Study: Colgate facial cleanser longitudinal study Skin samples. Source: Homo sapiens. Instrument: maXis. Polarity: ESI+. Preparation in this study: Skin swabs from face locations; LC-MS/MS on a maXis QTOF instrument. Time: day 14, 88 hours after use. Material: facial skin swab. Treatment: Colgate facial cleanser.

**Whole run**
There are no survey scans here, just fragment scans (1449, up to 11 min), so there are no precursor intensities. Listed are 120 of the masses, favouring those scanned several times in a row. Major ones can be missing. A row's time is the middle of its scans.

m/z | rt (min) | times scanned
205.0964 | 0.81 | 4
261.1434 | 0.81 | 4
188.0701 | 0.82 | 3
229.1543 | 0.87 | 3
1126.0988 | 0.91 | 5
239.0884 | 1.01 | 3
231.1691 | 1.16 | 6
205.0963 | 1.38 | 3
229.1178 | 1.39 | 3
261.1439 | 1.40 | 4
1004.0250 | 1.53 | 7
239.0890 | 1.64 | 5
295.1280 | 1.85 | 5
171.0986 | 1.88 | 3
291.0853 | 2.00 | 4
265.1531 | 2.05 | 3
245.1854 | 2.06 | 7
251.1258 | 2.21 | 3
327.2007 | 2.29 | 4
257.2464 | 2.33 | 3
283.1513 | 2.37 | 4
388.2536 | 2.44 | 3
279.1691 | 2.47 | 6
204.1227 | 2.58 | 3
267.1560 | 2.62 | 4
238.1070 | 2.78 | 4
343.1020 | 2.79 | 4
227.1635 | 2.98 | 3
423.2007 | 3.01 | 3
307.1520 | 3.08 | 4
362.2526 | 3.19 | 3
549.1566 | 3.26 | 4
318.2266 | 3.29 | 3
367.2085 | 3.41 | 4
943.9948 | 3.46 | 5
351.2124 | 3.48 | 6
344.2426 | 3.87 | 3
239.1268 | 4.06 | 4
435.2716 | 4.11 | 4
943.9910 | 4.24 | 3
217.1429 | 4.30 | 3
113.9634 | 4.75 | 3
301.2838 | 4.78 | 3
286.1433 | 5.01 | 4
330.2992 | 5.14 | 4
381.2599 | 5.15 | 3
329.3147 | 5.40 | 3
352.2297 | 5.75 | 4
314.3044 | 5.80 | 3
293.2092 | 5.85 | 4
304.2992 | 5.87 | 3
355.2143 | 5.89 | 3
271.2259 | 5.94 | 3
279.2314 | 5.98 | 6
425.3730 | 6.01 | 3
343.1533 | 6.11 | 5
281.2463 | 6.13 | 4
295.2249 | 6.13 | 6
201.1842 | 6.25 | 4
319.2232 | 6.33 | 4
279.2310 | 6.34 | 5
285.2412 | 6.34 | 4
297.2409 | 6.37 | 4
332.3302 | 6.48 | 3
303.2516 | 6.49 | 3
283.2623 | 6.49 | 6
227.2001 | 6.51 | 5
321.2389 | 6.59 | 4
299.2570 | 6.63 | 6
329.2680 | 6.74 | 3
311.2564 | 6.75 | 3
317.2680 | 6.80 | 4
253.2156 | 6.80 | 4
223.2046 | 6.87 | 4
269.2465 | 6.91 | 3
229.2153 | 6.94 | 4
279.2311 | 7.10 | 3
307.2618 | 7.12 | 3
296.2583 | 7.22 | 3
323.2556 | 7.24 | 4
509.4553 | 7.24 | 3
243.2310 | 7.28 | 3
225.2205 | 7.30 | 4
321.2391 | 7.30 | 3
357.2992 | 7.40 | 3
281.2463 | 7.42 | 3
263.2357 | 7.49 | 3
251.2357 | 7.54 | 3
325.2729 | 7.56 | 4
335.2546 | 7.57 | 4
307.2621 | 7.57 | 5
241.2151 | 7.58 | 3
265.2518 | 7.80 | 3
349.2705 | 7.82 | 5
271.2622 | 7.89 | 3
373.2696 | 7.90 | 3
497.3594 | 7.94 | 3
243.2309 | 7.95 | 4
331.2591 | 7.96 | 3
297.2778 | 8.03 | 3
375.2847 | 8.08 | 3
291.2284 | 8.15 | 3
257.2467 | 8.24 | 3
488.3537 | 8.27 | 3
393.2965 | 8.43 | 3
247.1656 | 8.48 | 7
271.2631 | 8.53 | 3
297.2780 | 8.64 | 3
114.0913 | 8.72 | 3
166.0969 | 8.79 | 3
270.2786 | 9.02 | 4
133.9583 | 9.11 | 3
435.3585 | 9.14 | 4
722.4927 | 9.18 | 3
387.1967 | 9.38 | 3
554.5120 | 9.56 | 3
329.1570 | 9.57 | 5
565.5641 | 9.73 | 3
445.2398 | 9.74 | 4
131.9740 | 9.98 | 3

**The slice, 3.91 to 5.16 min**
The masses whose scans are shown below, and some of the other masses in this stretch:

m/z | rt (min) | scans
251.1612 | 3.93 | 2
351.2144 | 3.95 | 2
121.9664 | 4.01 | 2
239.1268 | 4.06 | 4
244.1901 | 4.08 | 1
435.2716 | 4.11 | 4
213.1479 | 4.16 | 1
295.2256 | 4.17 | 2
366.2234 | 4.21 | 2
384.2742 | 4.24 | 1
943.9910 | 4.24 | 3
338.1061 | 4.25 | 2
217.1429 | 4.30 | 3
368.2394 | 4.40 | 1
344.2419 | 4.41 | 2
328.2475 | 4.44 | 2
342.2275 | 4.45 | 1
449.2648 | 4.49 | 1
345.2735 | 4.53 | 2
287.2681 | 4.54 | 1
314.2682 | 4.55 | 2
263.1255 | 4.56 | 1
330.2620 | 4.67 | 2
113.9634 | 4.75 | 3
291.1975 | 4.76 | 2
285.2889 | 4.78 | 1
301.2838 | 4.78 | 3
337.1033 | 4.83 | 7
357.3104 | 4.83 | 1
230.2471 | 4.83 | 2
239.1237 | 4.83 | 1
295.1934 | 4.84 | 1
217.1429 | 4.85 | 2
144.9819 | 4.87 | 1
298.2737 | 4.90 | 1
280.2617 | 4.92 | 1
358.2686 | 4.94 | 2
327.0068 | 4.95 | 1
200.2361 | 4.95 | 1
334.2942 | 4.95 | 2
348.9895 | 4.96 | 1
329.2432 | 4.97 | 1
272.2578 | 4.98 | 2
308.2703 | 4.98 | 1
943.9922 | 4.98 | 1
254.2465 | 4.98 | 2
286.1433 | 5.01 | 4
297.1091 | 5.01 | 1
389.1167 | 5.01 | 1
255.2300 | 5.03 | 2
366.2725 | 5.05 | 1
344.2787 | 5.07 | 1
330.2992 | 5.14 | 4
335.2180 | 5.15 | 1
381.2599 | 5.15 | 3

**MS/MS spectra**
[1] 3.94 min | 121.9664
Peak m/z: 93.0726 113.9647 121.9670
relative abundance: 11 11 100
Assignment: Likely inorganic or metal-containing ion. This scan alone may not settle the call.

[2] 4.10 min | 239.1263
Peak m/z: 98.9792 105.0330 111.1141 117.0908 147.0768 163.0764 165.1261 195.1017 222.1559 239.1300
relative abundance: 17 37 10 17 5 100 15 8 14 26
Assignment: Likely formula C13H18O4 ([M+H]+, ion C13H19O4+). Likely class: Benzene and substituted derivatives.
Assigned peaks:
- 239.1300: precursor
- 195.1017: C11H15O3+ loss of C2H4O
- 165.1261: C11H17O+ loss of C2H2O3
- 163.0764: C10H11O2+ loss of C3H8O2
- 117.0908: C6H13O2+ loss of C7H6O2
- 105.0330: C7H5O+ loss of C6H14O3

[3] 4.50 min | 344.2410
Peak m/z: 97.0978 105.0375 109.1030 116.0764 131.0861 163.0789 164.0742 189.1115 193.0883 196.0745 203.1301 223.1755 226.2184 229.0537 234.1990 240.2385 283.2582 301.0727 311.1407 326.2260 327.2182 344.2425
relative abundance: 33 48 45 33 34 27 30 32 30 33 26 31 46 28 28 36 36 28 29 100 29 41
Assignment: Tentative composition C18H34NO5+. This scan alone may not settle the call. Much of the strong signal is not assigned to this ion.

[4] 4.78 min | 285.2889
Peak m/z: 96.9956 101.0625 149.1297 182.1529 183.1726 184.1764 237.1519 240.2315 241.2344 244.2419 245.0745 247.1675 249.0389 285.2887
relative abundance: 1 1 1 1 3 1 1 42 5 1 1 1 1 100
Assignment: Likely formula C17H36N2O ([M+H]+, ion C17H37N2O+). This scan alone may not settle the call.
Possible structures for C17H36N2O [M+H]+ (probability):
- 9% N-[3-(Dimethylamino)propyl]dodecanamide, CCCCCCCCCCCC(=O)NCCCN(C)C
- 4% N-[2-(dimethylamino)ethyl]tridecanamide, CCCCCCCCCCCCC(=O)NCCN(C)C
- 3% N-[3-(ethylamino)propyl]dodecanamide, CCCCCCCCCCCC(=O)NCCCNCC
- 84% other
Assigned peaks:
- 285.2887: precursor
- 240.2315: C15H30NO+ loss of C2H7N
- 183.1726: C12H23O+ loss of C5H14N2

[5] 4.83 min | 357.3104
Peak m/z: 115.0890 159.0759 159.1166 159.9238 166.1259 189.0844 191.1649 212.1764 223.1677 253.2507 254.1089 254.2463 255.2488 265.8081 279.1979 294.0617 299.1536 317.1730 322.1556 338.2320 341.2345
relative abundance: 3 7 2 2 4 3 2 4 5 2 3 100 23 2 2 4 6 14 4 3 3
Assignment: Likely formula C20H40N2O3 ([M+H]+, ion C20H41N2O3+).
Possible structures for C20H40N2O3 [M+H]+ (probability):
- 18% carboxymethyl-dimethyl-[3-(tridecanoylamino)propyl]azanium, CCCCCCCCCCCCC(=O)NCCC[N+](C)(C)CC(=O)[O-]
- 5% CCCCCCCCCCCCCC(=O)NCC[N+](C)(C)CC(=O)[O-] (in silico)
- 77% other
Assigned peaks:
- 254.2463: C16H32NO+ loss of C4H9NO2
- 159.0759: C6H11N2O3+ loss of C14H30

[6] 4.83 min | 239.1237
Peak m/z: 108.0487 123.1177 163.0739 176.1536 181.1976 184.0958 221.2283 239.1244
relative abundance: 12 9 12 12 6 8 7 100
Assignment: The ion is C11H20NaO4+. This scan alone may not settle the call.

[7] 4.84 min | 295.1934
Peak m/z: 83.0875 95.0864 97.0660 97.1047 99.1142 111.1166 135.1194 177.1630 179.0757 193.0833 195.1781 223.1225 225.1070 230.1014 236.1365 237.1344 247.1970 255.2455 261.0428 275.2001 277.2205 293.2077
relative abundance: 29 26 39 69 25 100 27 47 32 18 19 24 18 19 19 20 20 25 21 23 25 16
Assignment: Likely formula C14H30O4S ([M+H]+, ion C14H31O4S+). Much of the strong signal is not assigned to this ion.

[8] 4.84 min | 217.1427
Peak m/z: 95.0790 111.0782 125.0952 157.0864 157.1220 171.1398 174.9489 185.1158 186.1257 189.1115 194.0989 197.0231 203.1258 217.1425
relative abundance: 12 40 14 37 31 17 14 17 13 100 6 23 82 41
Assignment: Likely formula C11H20O4 ([M+H]+, ion C11H21O4+).
Possible structures for C11H20O4 [M+H]+ (probability):
- 23% Dimethyl azelate, COC(=O)CCCCCCCC(=O)OC
- 12% 1-O-ethyl 3-O-methyl 2-pentylpropanedioate, CCCCCC(C(=O)OC)C(=O)OCC
- 7% 1-O-ethyl 3-O-methyl 2-(3-methylbutyl)propanedioate, CCOC(=O)C(CCC(C)C)C(=O)OC
- 5% methyl 3-acetyloxyoctanoate, CCCCCC(CC(=O)OC)OC(C)=O
- 53% other
Assigned peaks:
- 217.1425: precursor
- 203.1258: C10H19O4+ loss of CH2
- 189.1115: C9H17O4+ loss of C2H4
- 185.1158: C10H17O3+ loss of CH4O
- 157.1220: C9H17O2+ loss of C2H4O2
- 157.0864: C8H13O3+ loss of C3H8O
- 125.0952: C8H13O+ loss of C3H8O3

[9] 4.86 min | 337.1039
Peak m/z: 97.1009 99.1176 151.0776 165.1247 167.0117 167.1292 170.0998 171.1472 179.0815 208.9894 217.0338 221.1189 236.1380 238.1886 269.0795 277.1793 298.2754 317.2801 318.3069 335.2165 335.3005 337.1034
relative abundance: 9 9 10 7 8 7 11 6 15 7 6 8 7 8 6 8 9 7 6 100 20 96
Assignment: Tentative composition C18H18NaO5+. This ion alone may not settle the call. Much of the strong signal is not assigned to this ion.

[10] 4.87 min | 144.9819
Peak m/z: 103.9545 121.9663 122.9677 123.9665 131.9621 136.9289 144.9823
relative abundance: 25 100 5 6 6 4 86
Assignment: Likely inorganic or metal-containing ion.

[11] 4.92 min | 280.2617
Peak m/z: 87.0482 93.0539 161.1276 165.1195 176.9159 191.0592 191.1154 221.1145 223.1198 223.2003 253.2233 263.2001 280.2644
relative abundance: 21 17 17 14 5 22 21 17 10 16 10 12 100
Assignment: Tentative composition C18H34NO+. This scan alone may not settle the call. Much of the strong signal is not assigned to this ion.

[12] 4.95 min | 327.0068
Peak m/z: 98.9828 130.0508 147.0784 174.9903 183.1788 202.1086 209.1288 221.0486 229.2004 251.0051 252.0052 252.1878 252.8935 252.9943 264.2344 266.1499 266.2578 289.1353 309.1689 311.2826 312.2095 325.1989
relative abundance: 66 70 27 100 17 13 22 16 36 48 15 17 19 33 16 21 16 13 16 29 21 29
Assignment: The ion is C9H19Cl3O4P+. Much of the strong signal is not assigned to this ion.

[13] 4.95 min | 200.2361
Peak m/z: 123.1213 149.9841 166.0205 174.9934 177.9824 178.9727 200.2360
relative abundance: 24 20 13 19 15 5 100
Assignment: Tentative composition C13H30N+. This scan alone may not settle the call.

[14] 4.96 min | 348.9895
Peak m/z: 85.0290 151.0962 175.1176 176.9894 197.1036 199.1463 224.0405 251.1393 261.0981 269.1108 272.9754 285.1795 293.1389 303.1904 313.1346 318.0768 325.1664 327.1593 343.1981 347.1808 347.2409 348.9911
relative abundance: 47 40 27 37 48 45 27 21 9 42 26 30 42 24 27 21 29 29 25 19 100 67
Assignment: The ion is C9H18Cl3NaO4P+. This ion alone may not settle the call. Much of the strong signal is not assigned to this ion.

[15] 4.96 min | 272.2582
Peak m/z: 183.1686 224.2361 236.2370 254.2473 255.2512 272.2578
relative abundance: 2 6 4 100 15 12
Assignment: Tentatively the lipid SPB 16:1;O2 (C16H33NO2, [M+H]+).
Assigned peaks:
- 272.2578: precursor
- 254.2473: C16H32NO+ loss of H2O
- 236.2370: C16H30N+ loss of 2 H2O
- 224.2361: C15H30N+ loss of CH4O2

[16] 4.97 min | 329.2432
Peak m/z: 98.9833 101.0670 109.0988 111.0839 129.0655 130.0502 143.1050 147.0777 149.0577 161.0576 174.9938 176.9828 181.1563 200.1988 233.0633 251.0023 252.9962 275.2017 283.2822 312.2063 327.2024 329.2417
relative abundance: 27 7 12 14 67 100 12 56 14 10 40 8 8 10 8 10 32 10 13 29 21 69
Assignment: Likely 5-amino-2-(dodecanoylamino)-5-oxopentanoic acid, CCCCCCCCCCCC(=O)NC(CCC(N)=O)C(=O)O or a close isomer (C17H32N2O4, [M+H]+).

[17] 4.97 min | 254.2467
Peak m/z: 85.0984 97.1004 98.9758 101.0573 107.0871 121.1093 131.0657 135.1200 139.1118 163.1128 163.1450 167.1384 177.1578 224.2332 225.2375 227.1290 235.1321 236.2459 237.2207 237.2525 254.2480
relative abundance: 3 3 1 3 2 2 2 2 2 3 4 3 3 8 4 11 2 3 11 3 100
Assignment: Tentative composition C16H32NO+.

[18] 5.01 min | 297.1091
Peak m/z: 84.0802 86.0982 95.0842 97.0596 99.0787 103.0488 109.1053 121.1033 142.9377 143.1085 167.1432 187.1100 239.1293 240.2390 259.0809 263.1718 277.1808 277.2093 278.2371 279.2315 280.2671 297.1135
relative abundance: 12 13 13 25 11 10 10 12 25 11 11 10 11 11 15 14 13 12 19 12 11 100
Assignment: Fragments with one fitting formula: 103.0488 C3H7N2O2+, 84.0802 C5H10N+. Formula: undetermined. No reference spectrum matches.

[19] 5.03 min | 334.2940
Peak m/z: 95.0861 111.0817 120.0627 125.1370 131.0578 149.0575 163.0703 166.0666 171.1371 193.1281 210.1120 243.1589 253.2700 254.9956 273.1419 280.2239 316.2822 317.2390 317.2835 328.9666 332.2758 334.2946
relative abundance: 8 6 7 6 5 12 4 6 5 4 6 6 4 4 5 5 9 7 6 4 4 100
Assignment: Tentative composition C18H40NO4+. This scan alone may not settle the call.

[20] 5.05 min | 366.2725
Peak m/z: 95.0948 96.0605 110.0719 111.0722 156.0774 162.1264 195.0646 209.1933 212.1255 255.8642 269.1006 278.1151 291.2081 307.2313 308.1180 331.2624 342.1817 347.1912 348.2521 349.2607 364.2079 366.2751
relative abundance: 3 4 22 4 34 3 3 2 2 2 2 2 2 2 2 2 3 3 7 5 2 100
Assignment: Tentatively C14:0 N-Acyl Histidine, CCCCCCCCCCCCCC(=O)NC(Cc1cnc[nH]1)C(=O)O or a related isomer (C20H35N3O3, [M+H]+).
Possible structures for C20H35N3O3 [M+H]+ (probability):
- 6% C14:0 N-Acyl Histidine, CCCCCCCCCCCCCC(=O)NC(Cc1cnc[nH]1)C(=O)O
- 5% His-C14:0, CCCCCCCCCCCCCC(=O)NC(Cc1ncc[nH]1)C(=O)O
- 89% other
Assigned peaks:
- 366.2751: precursor
- 291.2081: C17H27N2O2+ loss of C3H9NO
- 162.1264: C11H16N+
- 156.0774: C6H10N3O2+
- 110.0719: C5H8N3+

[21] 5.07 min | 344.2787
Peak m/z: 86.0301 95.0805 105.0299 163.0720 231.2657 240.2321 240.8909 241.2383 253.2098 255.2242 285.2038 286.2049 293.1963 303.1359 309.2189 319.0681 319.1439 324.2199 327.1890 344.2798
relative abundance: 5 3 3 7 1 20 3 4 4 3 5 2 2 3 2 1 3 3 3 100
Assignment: The ion is C19H38NO4+.

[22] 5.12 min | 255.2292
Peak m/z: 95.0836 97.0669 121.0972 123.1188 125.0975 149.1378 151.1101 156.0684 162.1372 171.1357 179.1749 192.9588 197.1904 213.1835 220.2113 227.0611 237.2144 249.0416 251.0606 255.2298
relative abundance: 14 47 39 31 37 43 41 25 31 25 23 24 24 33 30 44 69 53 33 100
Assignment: The ion is C16H31O2+. This scan alone may not settle the call. Much of the strong signal is not assigned to this ion.

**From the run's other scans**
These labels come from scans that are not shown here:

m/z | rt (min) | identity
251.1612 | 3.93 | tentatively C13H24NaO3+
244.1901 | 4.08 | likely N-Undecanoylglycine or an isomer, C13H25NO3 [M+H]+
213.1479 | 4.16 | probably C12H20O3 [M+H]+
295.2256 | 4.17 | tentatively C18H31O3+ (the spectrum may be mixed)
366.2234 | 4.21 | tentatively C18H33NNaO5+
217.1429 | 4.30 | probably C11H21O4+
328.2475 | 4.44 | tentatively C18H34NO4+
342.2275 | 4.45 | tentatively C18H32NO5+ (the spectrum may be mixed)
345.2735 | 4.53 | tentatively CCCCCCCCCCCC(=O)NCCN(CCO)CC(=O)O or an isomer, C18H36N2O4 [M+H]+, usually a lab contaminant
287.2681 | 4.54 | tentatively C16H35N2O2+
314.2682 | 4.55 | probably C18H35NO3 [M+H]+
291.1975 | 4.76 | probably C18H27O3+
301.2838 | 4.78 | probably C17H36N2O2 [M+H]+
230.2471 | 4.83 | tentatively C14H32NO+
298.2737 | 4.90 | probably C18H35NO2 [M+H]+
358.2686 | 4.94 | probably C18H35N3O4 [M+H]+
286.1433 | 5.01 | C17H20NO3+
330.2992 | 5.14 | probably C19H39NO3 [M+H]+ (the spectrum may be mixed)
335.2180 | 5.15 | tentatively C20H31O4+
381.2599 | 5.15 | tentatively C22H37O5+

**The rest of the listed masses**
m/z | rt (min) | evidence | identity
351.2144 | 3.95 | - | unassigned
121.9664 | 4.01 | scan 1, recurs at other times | probably an inorganic or metal-containing ion (perhaps background, or a peak's tail)
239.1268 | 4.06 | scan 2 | probably C13H18O4 [M+H]+
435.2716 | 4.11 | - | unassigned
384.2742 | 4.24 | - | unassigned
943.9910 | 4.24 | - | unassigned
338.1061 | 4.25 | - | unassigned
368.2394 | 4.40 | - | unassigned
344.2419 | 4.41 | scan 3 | tentatively C18H34NO5+ (the spectrum may be mixed)
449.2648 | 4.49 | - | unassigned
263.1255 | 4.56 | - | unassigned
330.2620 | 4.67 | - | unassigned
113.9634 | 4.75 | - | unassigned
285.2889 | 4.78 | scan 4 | probably C17H36N2O [M+H]+
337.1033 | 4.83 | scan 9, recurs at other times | tentatively C18H18NaO5+ (the spectrum may be mixed) (perhaps background, or a peak's tail)
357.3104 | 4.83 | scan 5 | probably C20H40N2O3 [M+H]+
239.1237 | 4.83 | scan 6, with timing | probably [M+Na]+ of the molecule that gives 217.1429 (C11H20O4)
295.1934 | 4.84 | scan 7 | probably C14H30O4S [M+H]+ (the spectrum may be mixed)
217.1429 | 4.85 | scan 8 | probably C11H20O4 [M+H]+
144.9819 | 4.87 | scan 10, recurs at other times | probably an inorganic or metal-containing ion (perhaps background, or a peak's tail)
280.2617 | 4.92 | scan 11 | tentatively C18H34NO+ (the spectrum may be mixed)
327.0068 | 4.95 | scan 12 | probably C9H19Cl3O4P+ (the spectrum may be mixed)
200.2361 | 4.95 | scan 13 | tentatively C13H30N+
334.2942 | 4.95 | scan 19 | tentatively C18H40NO4+
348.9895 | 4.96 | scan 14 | probably C9H18Cl3NaO4P+ (the spectrum may be mixed)
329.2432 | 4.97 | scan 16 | likely 5-amino-2-(dodecanoylamino)-5-oxopentanoic acid or an isomer, C17H32N2O4 [M+H]+
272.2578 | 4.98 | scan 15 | tentatively SPB 16:1;O2, C16H33NO2 [M+H]+
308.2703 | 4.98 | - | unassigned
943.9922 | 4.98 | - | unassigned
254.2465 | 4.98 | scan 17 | tentatively C16H32NO+
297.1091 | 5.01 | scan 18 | unassigned
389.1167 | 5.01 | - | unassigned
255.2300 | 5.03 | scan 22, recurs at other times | probably C16H31O2+ (the spectrum may be mixed) (perhaps background, or a peak's tail)
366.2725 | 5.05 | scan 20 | tentatively C14:0 N-Acyl Histidine or an isomer, C20H35N3O3 [M+H]+
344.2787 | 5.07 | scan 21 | probably C19H38NO4+

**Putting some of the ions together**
- At 4.85 min, 2 masses probably come from one molecule, C11H20O4: 217.1429 [M+H]+ and 239.1237 [M+Na]+.